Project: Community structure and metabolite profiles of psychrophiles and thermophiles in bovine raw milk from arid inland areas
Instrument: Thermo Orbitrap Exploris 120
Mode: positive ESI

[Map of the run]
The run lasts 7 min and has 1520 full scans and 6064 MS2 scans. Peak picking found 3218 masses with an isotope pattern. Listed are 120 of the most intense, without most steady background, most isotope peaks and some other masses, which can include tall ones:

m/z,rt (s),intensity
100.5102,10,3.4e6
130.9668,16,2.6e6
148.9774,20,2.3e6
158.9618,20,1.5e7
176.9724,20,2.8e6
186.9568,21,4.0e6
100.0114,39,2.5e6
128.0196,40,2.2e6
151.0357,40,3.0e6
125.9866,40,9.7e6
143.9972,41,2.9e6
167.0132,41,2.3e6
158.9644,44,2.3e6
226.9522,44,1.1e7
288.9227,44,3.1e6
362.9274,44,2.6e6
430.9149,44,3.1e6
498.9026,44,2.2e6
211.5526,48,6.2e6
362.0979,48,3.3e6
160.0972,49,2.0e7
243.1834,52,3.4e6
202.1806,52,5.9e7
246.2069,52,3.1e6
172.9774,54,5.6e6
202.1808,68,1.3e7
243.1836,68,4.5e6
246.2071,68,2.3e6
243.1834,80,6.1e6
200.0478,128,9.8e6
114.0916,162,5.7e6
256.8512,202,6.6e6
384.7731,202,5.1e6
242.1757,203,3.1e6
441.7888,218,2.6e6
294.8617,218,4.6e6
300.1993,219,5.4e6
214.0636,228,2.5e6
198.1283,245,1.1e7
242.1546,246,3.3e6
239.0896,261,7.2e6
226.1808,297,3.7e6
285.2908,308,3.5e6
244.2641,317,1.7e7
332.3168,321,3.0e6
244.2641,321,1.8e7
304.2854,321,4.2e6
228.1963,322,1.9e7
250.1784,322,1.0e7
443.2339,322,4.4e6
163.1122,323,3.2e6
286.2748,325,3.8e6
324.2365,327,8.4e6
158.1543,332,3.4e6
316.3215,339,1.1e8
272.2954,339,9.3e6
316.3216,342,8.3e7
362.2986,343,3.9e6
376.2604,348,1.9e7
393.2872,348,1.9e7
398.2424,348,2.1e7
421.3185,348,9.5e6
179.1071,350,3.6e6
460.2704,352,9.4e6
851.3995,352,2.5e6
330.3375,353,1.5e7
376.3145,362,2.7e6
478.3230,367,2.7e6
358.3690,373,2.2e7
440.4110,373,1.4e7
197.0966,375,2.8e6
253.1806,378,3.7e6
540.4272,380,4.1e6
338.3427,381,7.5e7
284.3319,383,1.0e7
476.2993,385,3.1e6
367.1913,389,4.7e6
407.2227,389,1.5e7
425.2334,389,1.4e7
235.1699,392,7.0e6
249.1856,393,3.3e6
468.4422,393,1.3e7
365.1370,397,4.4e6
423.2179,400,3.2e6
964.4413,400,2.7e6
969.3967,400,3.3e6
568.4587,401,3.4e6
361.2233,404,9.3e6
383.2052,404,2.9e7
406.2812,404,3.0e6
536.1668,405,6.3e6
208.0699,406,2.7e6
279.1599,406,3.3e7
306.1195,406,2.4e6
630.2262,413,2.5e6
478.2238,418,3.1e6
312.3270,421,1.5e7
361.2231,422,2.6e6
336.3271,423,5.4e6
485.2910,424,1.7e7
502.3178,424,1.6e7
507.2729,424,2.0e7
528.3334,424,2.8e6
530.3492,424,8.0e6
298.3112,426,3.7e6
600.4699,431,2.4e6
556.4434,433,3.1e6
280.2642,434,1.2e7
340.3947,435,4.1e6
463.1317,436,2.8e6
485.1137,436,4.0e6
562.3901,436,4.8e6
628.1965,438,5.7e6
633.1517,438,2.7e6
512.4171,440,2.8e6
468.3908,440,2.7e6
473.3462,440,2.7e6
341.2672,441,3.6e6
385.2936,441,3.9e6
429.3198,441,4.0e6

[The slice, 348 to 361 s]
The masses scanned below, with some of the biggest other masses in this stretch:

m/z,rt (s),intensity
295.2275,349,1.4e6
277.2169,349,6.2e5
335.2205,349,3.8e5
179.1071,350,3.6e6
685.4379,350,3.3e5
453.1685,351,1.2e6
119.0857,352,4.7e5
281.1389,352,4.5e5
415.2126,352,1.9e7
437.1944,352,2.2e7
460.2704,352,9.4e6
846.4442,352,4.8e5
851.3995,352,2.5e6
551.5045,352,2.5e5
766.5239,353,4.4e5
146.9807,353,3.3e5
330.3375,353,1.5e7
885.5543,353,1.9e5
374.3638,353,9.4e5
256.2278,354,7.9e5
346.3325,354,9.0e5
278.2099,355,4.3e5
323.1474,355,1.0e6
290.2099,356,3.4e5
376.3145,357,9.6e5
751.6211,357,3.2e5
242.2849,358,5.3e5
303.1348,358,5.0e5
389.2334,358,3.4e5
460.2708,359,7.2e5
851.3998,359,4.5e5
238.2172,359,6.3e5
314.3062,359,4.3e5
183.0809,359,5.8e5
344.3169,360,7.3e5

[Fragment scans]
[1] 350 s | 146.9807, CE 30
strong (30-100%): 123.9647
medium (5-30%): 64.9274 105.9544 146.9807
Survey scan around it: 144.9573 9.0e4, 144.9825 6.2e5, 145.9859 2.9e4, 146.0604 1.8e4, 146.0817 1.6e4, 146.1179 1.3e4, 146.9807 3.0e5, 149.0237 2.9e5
Reads as magnesium adduct ion (MgC2H4N2O2Cl+). (p = 0.69)

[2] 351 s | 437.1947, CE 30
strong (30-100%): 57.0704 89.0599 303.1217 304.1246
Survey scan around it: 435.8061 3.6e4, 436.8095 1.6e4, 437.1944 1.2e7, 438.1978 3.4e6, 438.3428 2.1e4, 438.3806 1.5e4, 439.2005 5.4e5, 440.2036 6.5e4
Composition C24H30NaO6+; not identified further. A better scan would help confirm this. (p = 0.91).
Annotated peaks: 303.1217 C15H20NaO5+ loss of C9H10O | 57.0704 C4H9+
Possible structures for C24H30O6 [M+Na]+ (probability): Dimethyldibenzylidene sorbitol, Cc1ccc(C2OC3COC(c4ccc(C)c(C)c4)OC3C(C(O)CO)O2)cc1C, p=0.34 | CCc1ccc(C2OC3COC(c4ccc(CC)cc4)OC3C(C(O)CO)O2)cc1, p=0.07 | none of these, p=0.59

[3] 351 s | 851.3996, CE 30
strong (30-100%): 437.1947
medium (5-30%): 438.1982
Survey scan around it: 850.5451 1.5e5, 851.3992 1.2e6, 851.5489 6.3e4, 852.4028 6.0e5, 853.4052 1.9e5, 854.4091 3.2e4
Comes out with scan 2, and the two masses fit one molecule, C24H30O6, as [M+Na]+ there and [2M+Na]+ here. The ion is then C48H60NaO12+.
Annotated peaks: 437.1947 C24H30NaO6+

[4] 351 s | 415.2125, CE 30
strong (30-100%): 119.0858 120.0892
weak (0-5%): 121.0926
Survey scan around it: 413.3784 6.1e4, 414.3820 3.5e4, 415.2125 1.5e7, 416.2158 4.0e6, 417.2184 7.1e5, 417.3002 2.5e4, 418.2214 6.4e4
Comes out with scan 2, and together they fit one molecule, C24H30O6, as [M+Na]+ there and [M+H]+ here. So this ion is probably C24H31O6+.
Annotated peaks: 119.0858 C9H11+
Possible structures for C24H30O6 [M+H]+ (probability): Austinoneol, C=C1C2(C)CC3=C(C)C4(C=CC(=O)OC4(C)C)CCC3(C)C1(C(=O)OC)C(=O)C2O, p=0.10 | none of these, p=0.90

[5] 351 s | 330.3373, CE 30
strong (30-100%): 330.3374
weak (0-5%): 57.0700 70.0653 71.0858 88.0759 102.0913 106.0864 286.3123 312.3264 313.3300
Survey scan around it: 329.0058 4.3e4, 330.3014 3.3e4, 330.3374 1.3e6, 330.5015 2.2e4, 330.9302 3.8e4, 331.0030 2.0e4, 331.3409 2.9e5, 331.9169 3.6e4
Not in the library, but it fragments like Lauryldiethanolamine (CCCCCCCCCCCCN(CCO)CCO) offset by +56.0626 = +C4H8. Formula C20H43NO2, [M+H]+. Treat the relationship as a lead only.
Annotated peaks: 330.3374 precursor | 312.3264 C20H42NO+ loss of H2O | 106.0864 C4H12NO2+ | 102.0913 C5H12NO+ | 88.0759 C4H10NO+ | 71.0858 C5H11+ | 70.0653 C4H8N+ | 57.0700 C4H9+

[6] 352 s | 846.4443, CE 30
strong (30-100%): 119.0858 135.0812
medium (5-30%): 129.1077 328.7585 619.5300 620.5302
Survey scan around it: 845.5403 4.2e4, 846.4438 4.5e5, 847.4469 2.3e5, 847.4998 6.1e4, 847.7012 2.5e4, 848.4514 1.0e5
Best ion formula, uncertain: C48H64NO12+. This ion alone may not settle the call. (p = 0.71).
Annotated peaks: 135.0812 C9H11O+ | 119.0858 C9H11+

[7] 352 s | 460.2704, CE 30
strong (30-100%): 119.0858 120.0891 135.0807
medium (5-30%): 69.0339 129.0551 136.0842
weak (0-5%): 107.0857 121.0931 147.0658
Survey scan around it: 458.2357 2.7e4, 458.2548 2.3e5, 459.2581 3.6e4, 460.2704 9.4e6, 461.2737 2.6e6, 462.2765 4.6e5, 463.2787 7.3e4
Low-mass fragments fit 135.0807 C9H11O+, 129.0551 C6H9O3+, 119.0858 C9H11+, 69.0339 C4H5O+.

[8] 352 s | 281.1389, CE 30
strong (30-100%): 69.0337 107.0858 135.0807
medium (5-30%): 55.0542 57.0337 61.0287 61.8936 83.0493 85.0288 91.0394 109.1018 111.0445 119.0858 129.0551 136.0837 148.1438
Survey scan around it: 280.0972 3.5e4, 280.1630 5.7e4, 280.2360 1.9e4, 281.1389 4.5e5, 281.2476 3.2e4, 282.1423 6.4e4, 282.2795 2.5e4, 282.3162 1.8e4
Composition C15H21O5+; not identified further. (p = 1.00).
Annotated peaks: 135.0807 C9H11O+ loss of C6H10O4 | 129.0551 C6H9O3+ loss of C9H12O2 | 119.0858 C9H11+ loss of C6H10O5 | 111.0445 C6H7O2+ loss of C9H14O3 | 109.1018 C8H13+ loss of C7H8O5 | 107.0858 C8H11+ loss of C7H10O5 | 91.0394 C3H7O3+ loss of C12H14O2 | 85.0288 C4H5O2+ loss of C11H16O3 | 83.0493 C5H7O+ loss of C10H14O4 | 69.0337 C4H5O+ | 61.0287 C2H5O2+ | 57.0337 C3H5O+ | 55.0542 C4H7+
Possible structures for C15H22O6 [M+H-H2O]+ (probability): Cc1ccc(C2OC(CO)C(O)C(C(O)CO)O2)cc1C, p=0.27 | Cc1ccc(C2OCC(O)C(C(O)C(O)CO)O2)cc1C, p=0.09 | Cc1ccc(C2OCC(O)C(C(O)C(O)CO)O2)c(C)c1, p=0.07 | none of these, p=0.57

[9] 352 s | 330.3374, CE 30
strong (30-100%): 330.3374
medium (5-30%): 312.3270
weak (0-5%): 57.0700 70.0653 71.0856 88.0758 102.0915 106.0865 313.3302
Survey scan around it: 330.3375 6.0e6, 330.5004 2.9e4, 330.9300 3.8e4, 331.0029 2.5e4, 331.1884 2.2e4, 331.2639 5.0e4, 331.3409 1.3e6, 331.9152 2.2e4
Composition C20H44NO2+; not identified further. May be an in-source fragment. (p = 1.00).
Annotated peaks: 330.3374 precursor | 312.3270 C20H42NO+ loss of H2O | 71.0856 C5H11+ | 57.0700 C4H9+

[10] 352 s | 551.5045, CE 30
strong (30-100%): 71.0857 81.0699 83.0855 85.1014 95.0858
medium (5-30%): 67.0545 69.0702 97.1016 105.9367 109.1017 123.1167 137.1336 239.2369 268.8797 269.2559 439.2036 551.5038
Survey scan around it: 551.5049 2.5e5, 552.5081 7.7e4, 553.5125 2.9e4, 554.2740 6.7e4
Composition C35H67O4+; not identified further. (p = 1.00). Class: Glycerolipids.
Annotated peaks: 551.5038 precursor | 239.2369 C16H31O+ | 137.1336 C10H17+ | 123.1167 C9H15+ | 109.1017 C8H13+ | 97.1016 C7H13+ | 95.0858 C7H11+ | 85.1014 C6H13+ | 83.0855 C6H11+ | 81.0699 C6H9+ | 71.0857 C5H11+ | 69.0702 C5H9+ | 67.0545 C5H7+

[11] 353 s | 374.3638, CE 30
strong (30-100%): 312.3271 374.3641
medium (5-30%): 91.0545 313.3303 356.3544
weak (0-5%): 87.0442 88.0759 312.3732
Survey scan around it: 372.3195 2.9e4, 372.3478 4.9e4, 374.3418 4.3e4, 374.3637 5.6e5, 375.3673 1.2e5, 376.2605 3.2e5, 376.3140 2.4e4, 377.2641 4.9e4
Tentatively 2-[hexadecyl-[2-(2-hydroxyethoxy)ethyl]amino]ethanol, CCCCCCCCCCCCCCCCN(CCO)CCOCCO or a related isomer (C22H47NO3, [M+H]+). (p = 0.68). Class: Organonitrogen compounds.
Annotated peaks: 374.3641 precursor | 312.3271 C20H42NO+ loss of C2H6O2 | 91.0545 C7H7+ | 88.0759 C4H10NO+ | 87.0442 C4H7O2+

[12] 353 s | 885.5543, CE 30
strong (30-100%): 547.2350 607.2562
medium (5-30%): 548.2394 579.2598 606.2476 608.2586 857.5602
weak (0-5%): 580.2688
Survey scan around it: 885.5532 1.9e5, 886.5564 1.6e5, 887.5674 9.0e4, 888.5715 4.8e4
Tentatively Pheophytin-b, C=Cc1c(C)c2cc3nc(c4c5[nH]c(cc6nc(cc1[nH]2)C(C=O)=C6CC)c(C)c5C(=O)C4C(=O)OC)C(CCC(=O)OCC=C(C)CCCC(C)CCCC(C)CCCC(C)C)C3C or a related isomer (C55H72N4O6, [M+H]+). (p = 0.65). Class: Tetrapyrroles and derivatives.
Annotated peaks: 857.5602 C54H73N4O5+ loss of CO | 607.2562 C35H35N4O6+ | 606.2476 C35H34N4O6+• | 547.2350 C33H31N4O4+

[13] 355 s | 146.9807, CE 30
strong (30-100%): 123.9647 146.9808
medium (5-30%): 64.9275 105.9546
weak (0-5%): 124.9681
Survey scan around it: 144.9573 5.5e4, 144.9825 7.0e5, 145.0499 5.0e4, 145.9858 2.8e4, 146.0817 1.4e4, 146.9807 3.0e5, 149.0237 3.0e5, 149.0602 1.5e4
Reads as magnesium adduct ion (MgC2H4N2O2Cl+). (p = 0.69)

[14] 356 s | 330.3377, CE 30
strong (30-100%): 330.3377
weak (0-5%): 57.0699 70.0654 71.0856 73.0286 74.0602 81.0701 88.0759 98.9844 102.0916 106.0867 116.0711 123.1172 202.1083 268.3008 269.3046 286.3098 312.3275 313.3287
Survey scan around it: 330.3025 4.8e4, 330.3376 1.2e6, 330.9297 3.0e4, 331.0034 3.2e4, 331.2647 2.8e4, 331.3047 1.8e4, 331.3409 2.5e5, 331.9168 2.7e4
Composition C20H44NO2+; not identified further. May be an in-source fragment. (p = 1.00).
Annotated peaks: 330.3377 precursor | 312.3275 C20H42NO+ loss of H2O | 268.3008 C18H38N+ loss of C2H6O2 | 123.1172 C9H15+ | 106.0867 C4H12NO2+ | 102.0916 C5H12NO+ | 88.0759 C4H10NO+ | 81.0701 C6H9+ | 74.0602 C3H8NO+ | 73.0286 C3H5O2+ | 71.0856 C5H11+ | 70.0654 C4H8N+ | 57.0699 C4H9+

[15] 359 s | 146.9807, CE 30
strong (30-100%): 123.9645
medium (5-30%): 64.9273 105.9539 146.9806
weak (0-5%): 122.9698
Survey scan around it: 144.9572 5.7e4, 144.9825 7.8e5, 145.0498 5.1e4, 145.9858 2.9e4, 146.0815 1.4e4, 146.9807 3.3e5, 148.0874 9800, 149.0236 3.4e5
Reads as magnesium adduct ion (MgC2H4N2O2Cl+). (p = 0.69)

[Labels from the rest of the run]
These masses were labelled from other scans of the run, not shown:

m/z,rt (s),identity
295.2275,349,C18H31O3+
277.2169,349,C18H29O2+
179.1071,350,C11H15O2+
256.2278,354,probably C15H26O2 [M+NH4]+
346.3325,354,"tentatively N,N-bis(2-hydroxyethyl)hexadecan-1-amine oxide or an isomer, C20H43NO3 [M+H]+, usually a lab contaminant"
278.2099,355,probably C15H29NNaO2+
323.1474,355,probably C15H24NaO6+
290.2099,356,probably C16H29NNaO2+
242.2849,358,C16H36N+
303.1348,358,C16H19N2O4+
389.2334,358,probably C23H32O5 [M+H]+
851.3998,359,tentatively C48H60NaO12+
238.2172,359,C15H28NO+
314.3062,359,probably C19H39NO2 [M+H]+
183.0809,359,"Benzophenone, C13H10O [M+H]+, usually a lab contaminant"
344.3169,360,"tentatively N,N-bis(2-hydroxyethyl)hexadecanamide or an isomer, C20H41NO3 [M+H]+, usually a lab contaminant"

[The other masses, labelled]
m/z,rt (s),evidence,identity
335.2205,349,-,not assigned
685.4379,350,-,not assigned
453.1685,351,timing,probably [M+K]+ of the molecule that gives 437.1944 (C24H30O6)
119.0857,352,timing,probably an in-source fragment of the molecule that gives 846.4442 (tentatively C48H64NO12+)
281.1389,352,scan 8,C15H21O5+
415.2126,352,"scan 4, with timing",probably [M+H]+ of the molecule that gives 437.1944 (C24H30O6)
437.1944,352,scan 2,"probably C24H30NaO6+, which with 415.2126, 453.1685 and 851.3995 fits [M+Na]+ of C24H30O6"
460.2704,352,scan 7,not assigned
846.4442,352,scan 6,tentatively C48H64NO12+
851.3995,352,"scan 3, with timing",probably [2M+Na]+ of the molecule that gives 437.1944 (C24H30O6)
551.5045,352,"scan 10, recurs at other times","C35H67O4+ (perhaps background, or a peak's tail)"
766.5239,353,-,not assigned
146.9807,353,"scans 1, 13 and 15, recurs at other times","probably a magnesium adduct ion (perhaps background, or a peak's tail)"
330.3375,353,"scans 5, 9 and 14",probably C20H43NO2 [M+H]+
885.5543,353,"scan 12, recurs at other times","tentatively Pheophytin-b or an isomer, C55H72N4O6 [M+H]+ (perhaps background, or a peak's tail)"
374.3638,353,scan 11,"tentatively 2-[hexadecyl-[2-(2-hydroxyethoxy)ethyl]amino]ethanol or an isomer, C22H47NO3 [M+H]+, usually a lab contaminant"
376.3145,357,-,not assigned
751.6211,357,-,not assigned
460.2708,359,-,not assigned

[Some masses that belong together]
- At 352 s, 4 masses probably come from one molecule, C24H30O6: 437.1944 [M+Na]+, 415.2126 [M+H]+, 453.1685 [M+K]+ and 851.3995 [2M+Na]+.